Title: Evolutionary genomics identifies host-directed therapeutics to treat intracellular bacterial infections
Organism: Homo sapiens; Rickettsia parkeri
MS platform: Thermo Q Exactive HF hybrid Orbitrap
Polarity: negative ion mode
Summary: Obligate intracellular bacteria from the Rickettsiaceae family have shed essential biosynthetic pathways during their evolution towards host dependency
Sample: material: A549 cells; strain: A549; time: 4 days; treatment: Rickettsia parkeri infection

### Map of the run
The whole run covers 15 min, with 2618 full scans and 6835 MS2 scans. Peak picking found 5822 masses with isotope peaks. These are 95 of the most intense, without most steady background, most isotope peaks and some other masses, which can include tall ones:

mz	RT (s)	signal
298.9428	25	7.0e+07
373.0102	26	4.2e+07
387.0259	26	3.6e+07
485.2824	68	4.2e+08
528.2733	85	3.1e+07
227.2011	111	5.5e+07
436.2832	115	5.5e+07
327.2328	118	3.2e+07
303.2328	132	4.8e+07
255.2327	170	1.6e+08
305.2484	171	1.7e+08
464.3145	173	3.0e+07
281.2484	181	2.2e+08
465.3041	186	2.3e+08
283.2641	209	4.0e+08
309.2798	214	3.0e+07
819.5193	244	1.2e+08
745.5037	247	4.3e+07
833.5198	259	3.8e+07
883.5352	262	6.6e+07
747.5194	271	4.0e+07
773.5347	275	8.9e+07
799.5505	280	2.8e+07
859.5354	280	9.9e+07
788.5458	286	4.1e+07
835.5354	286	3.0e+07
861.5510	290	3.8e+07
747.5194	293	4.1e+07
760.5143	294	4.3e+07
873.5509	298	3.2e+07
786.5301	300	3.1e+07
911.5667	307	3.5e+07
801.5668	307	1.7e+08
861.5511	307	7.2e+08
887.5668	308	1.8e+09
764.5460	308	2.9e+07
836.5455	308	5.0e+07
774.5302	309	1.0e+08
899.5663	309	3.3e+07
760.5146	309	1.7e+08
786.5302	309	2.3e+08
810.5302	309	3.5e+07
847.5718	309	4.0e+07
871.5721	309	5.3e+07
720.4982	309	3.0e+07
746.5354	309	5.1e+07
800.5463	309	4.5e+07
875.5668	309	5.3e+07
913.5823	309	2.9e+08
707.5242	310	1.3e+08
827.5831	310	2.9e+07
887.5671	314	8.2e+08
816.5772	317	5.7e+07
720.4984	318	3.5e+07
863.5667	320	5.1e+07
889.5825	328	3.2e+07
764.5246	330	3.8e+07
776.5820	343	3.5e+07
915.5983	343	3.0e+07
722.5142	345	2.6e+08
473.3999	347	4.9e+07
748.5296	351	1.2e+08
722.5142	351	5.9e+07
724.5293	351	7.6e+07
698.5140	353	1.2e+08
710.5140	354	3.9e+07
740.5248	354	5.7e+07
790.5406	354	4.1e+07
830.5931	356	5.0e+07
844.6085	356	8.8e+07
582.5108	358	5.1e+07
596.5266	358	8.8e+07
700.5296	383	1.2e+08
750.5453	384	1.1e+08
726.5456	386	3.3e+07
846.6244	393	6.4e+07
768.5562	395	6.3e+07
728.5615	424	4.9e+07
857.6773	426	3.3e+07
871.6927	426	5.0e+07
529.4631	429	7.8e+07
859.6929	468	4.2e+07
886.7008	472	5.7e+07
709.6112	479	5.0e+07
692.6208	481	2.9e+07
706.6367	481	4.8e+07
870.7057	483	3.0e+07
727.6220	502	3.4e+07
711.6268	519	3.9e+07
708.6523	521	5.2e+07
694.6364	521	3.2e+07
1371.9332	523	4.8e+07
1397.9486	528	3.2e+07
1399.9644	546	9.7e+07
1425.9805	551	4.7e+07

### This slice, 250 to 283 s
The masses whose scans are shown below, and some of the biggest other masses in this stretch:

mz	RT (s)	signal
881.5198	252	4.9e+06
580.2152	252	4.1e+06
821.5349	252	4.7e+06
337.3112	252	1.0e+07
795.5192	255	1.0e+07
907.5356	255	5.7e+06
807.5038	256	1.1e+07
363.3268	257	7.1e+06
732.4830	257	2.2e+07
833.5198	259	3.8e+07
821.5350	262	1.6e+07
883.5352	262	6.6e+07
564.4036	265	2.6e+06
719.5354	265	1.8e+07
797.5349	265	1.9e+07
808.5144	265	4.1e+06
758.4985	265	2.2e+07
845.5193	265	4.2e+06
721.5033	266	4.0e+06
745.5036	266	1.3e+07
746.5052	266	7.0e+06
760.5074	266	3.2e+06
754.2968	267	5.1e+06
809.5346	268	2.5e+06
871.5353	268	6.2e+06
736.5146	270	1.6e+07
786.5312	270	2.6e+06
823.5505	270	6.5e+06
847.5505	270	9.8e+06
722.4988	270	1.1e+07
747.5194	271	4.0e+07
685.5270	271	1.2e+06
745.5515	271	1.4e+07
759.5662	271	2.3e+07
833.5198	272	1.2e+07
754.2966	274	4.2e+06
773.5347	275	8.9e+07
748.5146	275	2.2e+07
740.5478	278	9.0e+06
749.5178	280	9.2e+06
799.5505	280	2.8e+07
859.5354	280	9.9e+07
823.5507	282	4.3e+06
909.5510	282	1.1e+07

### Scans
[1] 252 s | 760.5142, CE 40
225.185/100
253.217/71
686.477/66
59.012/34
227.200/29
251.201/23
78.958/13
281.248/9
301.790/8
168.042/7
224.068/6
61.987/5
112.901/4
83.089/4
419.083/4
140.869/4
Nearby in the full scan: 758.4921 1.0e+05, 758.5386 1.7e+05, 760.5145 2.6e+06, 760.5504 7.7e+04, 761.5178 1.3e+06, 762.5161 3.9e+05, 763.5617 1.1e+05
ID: The fragments point to phosphatidylcholine: PC 14:1_16:1, C38H72NO8P, [M+CH3COO]-.
Assigned peaks:
  m/z 686.477 C37H69NO8P- (C3H6O2 lost)
  m/z 281.248 C18H33O2-
  m/z 253.217 C16H29O2-
  m/z 251.201 C16H27O2-
  m/z 227.200 C14H27O2-
  m/z 225.185 C14H25O2-
  m/z 168.042 C4H11NO4P-

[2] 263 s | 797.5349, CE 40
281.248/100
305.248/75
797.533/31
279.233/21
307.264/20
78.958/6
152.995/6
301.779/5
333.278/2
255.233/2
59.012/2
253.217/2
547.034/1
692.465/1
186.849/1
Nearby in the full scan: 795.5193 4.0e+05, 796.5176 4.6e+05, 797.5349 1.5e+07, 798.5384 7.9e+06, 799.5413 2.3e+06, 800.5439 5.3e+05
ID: Lipid: PG 18:1_20:3 (C44H79O10P, [M-H]-).
Assigned peaks:
  m/z 797.533 C44H78O10P- (precursor)
  m/z 307.264 C20H35O2-
  m/z 305.248 C20H33O2-
  m/z 281.248 C18H33O2-
  m/z 279.233 C18H31O2-
  m/z 152.995 C3H6O5P-

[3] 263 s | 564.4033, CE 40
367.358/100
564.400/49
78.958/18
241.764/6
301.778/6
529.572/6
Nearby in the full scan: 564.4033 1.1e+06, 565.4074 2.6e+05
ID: Probably LPE 24:0, C29H60NO7P, as [M-H]-. (p = 0.76).
Assigned peaks:
  m/z 564.400 C29H59NO7P- (precursor)
  m/z 367.358 C24H47O2-

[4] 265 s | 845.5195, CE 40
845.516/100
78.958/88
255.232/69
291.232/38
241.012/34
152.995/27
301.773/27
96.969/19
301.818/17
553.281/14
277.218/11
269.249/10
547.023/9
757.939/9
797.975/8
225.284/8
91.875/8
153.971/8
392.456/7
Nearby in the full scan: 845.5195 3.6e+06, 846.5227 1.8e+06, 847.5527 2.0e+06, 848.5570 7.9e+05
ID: Level 3: PI 16:0_19:3 | C44H79O13P | [M-H]-.
Assigned peaks:
  m/z 845.516 C44H78O13P- (precursor)
  m/z 291.232 C19H31O2-
  m/z 277.218 C18H29O2-
  m/z 269.249 C17H33O2-
  m/z 255.232 C16H31O2-
  m/z 241.012 C6H10O8P-
  m/z 152.995 C3H6O5P-
  m/z 96.969 H2O4P-

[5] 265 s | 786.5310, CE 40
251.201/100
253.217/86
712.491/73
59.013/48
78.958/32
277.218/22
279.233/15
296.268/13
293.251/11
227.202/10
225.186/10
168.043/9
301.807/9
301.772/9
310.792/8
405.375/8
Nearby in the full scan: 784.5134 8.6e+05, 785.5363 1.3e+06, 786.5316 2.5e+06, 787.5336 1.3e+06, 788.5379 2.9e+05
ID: Level 3: PC 16:1_16:2 | C40H74NO8P | [M+CH3COO]-.
Assigned peaks:
  m/z 712.491 C39H71NO8P- (C3H6O2 lost)
  m/z 279.233 C18H31O2-
  m/z 277.218 C18H29O2-
  m/z 253.217 C16H29O2-
  m/z 251.201 C16H27O2-
  m/z 227.202 C14H27O2-
  m/z 225.186 C14H25O2-
  m/z 168.043 C4H11NO4P-
  m/z 78.958 O3P-

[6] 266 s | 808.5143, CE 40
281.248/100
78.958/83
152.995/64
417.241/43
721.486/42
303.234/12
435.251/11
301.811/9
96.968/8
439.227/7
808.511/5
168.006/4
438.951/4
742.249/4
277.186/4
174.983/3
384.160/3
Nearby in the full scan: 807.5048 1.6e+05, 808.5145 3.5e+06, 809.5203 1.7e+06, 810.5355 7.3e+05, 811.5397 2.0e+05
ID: [M-H]- of PS 38:5, C44H76NO10P. (p = 0.97).
Assigned peaks:
  m/z 808.511 C44H75NO10P- (precursor)
  m/z 439.227 C30H31O3-
  m/z 435.251 C21H40O7P-
  m/z 417.241 C21H38O6P-
  m/z 303.234 C20H31O2-
  m/z 281.248 C18H33O2-
  m/z 152.995 C3H6O5P-

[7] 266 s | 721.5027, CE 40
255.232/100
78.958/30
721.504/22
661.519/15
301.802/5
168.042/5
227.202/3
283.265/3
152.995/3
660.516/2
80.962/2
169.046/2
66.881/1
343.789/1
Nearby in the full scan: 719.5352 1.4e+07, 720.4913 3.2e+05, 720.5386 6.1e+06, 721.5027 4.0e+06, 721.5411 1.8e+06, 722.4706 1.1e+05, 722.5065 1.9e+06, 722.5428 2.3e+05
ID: The fragments point to phosphatidylglycerol (or its isomer BMP): PG 16:0_16:0, C38H75O10P, [M-H]-.
Assigned peaks:
  m/z 721.504 C38H74O10P- (precursor)
  m/z 255.232 C16H31O2-

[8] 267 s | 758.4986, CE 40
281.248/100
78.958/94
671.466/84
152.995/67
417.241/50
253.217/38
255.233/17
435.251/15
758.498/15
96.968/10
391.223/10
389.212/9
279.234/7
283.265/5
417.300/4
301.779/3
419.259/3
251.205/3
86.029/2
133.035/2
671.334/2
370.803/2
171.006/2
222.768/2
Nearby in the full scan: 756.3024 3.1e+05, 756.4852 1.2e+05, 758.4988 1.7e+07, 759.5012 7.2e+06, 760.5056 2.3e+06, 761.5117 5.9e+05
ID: Fragments are those of a phosphatidylserine. Mass fits PS 16:1_18:1, C40H74NO10P, as [M-H]-.
Assigned peaks:
  m/z 758.498 C40H73NO10P- (precursor)
  m/z 671.466 C37H68O8P- (C3H5NO2 lost)
  m/z 435.251 C21H40O7P-
  m/z 417.241 C21H38O6P-
  m/z 389.212 C26H29O3-
  m/z 283.265 C18H35O2-
  m/z 281.248 C18H33O2-
  m/z 279.234 C18H31O2-
  m/z 255.233 C16H31O2-
  m/z 253.217 C16H29O2-
  m/z 152.995 C3H6O5P-

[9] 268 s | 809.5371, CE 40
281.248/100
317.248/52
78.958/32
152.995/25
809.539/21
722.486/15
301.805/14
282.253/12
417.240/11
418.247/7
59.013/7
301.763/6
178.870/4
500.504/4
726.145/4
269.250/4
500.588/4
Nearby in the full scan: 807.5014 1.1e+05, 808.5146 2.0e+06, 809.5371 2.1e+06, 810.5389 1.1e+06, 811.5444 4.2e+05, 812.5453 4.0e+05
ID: Lipid: PG 18:1_21:4 (C45H79O10P, [M-H]-).
Assigned peaks:
  m/z 809.539 C45H78O10P- (precursor)
  m/z 722.486 C41H71O8P-•
  m/z 417.240 C21H38O6P-
  m/z 317.248 C21H33O2-
  m/z 281.248 C18H33O2-
  m/z 152.995 C3H6O5P-
  m/z 59.013 C2H3O2-

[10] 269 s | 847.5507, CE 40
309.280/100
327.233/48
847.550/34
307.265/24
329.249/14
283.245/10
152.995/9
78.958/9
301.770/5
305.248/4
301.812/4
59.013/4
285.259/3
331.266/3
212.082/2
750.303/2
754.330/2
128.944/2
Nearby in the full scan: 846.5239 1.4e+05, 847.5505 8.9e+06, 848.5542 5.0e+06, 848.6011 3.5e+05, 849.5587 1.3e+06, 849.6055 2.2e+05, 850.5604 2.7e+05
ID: Lipid: PG 20:1_22:6 (C48H81O10P, [M-H]-).
Assigned peaks:
  m/z 847.550 C48H80O10P- (precursor)
  m/z 329.249 C22H33O2-
  m/z 327.233 C22H31O2-
  m/z 309.280 C20H37O2-
  m/z 307.265 C20H35O2-
  m/z 305.248 C20H33O2-
  m/z 152.995 C3H6O5P-
  m/z 78.958 O3P-

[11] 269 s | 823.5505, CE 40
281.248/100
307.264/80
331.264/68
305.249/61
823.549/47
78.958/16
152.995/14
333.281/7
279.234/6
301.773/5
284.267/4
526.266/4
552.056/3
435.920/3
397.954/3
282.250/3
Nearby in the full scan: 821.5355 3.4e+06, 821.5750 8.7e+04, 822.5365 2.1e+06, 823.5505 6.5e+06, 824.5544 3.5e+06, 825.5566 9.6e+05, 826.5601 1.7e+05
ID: phosphatidylglycerol (or its isomer BMP); PG 40:5; C46H81O10P; [M-H]-.
Assigned peaks:
  m/z 823.549 C46H80O10P- (precursor)
  m/z 331.264 C22H35O2-
  m/z 307.264 C20H35O2-
  m/z 305.249 C20H33O2-
  m/z 281.248 C18H33O2-
  m/z 152.995 C3H6O5P-

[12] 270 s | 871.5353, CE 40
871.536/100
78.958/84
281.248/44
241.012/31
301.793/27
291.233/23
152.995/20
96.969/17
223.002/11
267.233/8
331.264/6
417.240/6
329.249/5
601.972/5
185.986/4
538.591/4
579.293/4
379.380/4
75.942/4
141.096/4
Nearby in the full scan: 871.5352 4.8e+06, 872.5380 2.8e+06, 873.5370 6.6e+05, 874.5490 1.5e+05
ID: phosphatidylinositol; PI 18:1_19:3; C46H81O13P; [M-H]-.
Assigned peaks:
  m/z 871.536 C46H80O13P- (precursor)
  m/z 579.293 C27H48O11P-
  m/z 417.240 C21H38O6P-
  m/z 331.264 C22H35O2-
  m/z 329.249 C22H33O2-
  m/z 291.233 C19H31O2-
  m/z 281.248 C18H33O2-
  m/z 267.233 C17H31O2-
  m/z 241.012 C6H10O8P-
  m/z 223.002 C6H8O7P-
  m/z 152.995 C3H6O5P-
  m/z 96.969 H2O4P-

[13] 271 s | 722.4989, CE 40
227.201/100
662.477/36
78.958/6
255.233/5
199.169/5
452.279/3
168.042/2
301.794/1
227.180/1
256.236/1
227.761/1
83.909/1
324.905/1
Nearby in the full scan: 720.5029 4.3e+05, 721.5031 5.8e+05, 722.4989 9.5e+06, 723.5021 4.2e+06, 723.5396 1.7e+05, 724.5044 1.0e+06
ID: Fragments are those of a phosphatidylcholine. Mass fits PC 14:0_14:0, C36H72NO8P, as [M+HCOO]-.
Assigned peaks:
  m/z 662.477 C35H69NO8P- (C2H4O2 lost)
  m/z 255.233 C16H31O2-
  m/z 227.201 C14H27O2-
  m/z 199.169 C12H23O2-

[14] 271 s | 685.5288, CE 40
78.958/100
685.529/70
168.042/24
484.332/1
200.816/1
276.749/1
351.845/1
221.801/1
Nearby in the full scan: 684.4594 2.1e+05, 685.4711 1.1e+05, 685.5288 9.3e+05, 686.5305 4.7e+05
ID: Likely inorganic or metal-containing ion. (p = 0.65)

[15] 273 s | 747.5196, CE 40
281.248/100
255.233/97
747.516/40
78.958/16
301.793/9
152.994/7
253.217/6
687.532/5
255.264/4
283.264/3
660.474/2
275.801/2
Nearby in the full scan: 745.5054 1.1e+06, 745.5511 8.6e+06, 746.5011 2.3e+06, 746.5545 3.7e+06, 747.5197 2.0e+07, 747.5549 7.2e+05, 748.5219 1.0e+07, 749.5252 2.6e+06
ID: Level 3: PG 16:0_18:1 | C40H77O10P | [M-H]-.
Assigned peaks:
  m/z 747.516 C40H76O10P- (precursor)
  m/z 281.248 C18H33O2-
  m/z 255.233 C16H31O2-
  m/z 253.217 C16H29O2-

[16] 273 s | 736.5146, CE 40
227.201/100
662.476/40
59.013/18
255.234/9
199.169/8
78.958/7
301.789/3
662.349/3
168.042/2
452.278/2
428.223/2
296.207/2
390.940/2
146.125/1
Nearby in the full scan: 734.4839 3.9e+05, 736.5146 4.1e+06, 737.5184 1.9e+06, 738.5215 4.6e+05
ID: Elutes with scan 13, and together they fit one molecule, C36H72NO8P, as [M+HCOO]- there and [M+CH3COO]- here. Level 3: PC 14:0_14:0 | C36H72NO8P | [M+CH3COO]-. Branching and the place of the chain on the backbone are not determined.
Assigned peaks:
  m/z 662.476 C35H69NO8P- (C3H6O2 lost)
  m/z 227.201 C14H27O2-
  m/z 199.169 C12H23O2-
  m/z 78.958 O3P-

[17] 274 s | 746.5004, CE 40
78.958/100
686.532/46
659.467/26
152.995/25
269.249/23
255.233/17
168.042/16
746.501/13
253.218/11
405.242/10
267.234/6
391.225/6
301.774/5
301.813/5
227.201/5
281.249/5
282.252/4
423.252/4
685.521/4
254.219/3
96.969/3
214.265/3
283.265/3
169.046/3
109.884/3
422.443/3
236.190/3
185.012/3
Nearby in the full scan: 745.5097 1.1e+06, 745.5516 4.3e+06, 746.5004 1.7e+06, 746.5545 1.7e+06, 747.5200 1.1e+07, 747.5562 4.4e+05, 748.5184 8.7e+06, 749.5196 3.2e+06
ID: Level 3: PS 33:1 | C39H74NO10P | [M-H]-.
Assigned peaks:
  m/z 746.501 C39H73NO10P- (precursor)
  m/z 659.467 C36H68O8P- (C3H5NO2 lost)
  m/z 423.252 C20H40O7P-
  m/z 405.242 C20H38O6P-
  m/z 391.225 C19H36O6P-
  m/z 281.249 C18H33O2-
  m/z 269.249 C17H33O2-
  m/z 255.233 C16H31O2-
  m/z 227.201 C14H27O2-
  m/z 168.042 C4H11NO4P-
  m/z 152.995 C3H6O5P-

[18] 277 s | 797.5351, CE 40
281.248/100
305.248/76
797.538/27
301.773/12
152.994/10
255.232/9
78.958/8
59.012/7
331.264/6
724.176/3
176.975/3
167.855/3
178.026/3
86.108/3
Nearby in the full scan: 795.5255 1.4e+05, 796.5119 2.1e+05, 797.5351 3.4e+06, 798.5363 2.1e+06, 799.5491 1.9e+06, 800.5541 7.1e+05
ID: [M-H]- of PG 18:1_20:3, C44H79O10P (rule-based lipid annotation).
Assigned peaks:
  m/z 797.538 C44H78O10P- (precursor)
  m/z 331.264 C22H35O2-
  m/z 305.248 C20H33O2-
  m/z 281.248 C18H33O2-
  m/z 255.232 C16H31O2-

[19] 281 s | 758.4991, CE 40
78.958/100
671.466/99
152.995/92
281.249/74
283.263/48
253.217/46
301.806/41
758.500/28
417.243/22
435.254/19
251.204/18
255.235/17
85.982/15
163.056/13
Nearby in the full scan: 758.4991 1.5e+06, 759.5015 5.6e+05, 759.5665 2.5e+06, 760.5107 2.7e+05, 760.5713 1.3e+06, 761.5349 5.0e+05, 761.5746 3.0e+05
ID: phosphatidylserine; PS 16:1_18:1; C40H74NO10P; [M-H]-.
Assigned peaks:
  m/z 758.500 C40H73NO10P- (precursor)
  m/z 671.466 C37H68O8P- (C3H5NO2 lost)
  m/z 435.254 C24H38NO4P-•
  m/z 283.263 C18H35O2-
  m/z 281.249 C18H33O2-
  m/z 253.217 C16H29O2-
  m/z 163.056 C13H7-
  m/z 152.995 C3H6O5P-

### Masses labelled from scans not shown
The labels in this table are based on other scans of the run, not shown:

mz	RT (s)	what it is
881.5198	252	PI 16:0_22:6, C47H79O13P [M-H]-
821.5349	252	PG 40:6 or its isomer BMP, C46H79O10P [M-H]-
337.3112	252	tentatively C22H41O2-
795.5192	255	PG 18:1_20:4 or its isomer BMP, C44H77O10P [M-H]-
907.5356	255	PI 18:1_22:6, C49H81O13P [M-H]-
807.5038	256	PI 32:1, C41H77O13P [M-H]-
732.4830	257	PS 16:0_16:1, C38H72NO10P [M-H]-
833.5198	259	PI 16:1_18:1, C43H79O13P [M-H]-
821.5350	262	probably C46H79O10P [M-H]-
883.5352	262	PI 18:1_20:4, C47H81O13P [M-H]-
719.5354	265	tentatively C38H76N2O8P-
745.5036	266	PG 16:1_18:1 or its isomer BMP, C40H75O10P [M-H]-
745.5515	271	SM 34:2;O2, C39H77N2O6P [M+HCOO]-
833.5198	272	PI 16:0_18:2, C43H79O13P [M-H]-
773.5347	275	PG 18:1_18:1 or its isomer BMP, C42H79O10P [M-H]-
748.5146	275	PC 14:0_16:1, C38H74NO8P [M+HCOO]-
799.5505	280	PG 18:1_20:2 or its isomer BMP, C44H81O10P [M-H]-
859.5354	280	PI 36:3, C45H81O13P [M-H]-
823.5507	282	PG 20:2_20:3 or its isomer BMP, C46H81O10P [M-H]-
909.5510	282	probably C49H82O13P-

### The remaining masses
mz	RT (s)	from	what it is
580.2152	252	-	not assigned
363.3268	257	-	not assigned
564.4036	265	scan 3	likely LPE 24:0, C29H60NO7P [M-H]-
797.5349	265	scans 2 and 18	PG 18:1_20:3 or its isomer BMP, C44H79O10P [M-H]-
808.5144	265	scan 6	PS 38:5, C44H76NO10P [M-H]-
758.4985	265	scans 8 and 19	PS 16:1_18:1, C40H74NO10P [M-H]-
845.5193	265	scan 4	PI 16:0_19:3, C44H79O13P [M-H]-
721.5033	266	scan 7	PG 16:0_16:0 or its isomer BMP, C38H75O10P [M-H]-
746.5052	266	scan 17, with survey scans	probably an isotope peak of 745.5036, and not the ion that its scan alone suggests
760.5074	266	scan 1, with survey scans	probably an isotope peak of 758.4985, and not the ion that its scan alone suggests
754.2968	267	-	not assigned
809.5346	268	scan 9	PG 18:1_21:4 or its isomer BMP, C45H79O10P [M-H]-
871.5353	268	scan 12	PI 18:1_19:3, C46H81O13P [M-H]-
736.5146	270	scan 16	PC 14:0_14:0, C36H72NO8P [M+CH3COO]-
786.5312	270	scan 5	PC 16:1_16:2, C40H74NO8P [M+CH3COO]-
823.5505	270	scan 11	PG 40:5 or its isomer BMP, C46H81O10P [M-H]-
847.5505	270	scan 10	PG 20:1_22:6 or its isomer BMP, C48H81O10P [M-H]-
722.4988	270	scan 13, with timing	probably [M+HCOO]- of the molecule that gives 736.5146 (PC 14:0_14:0)
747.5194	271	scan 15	PG 16:0_18:1 or its isomer BMP, C40H77O10P [M-H]-
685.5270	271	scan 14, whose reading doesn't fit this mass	not assigned
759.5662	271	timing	probably [M+CH3COO]- of the molecule that gives 745.5515 (SM 34:2;O2)
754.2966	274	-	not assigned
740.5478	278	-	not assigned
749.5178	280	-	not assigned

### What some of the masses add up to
- At 270 s, 2 masses probably come from one molecule, PC 14:0_14:0 (C36H72NO8P): 736.5146 [M+CH3COO]- and 722.4988 [M+HCOO]-.
- At 271 s, 2 masses probably come from one molecule, SM 34:2;O2 (C39H77N2O6P): 745.5515 [M+HCOO]- and 759.5662 [M+CH3COO]-.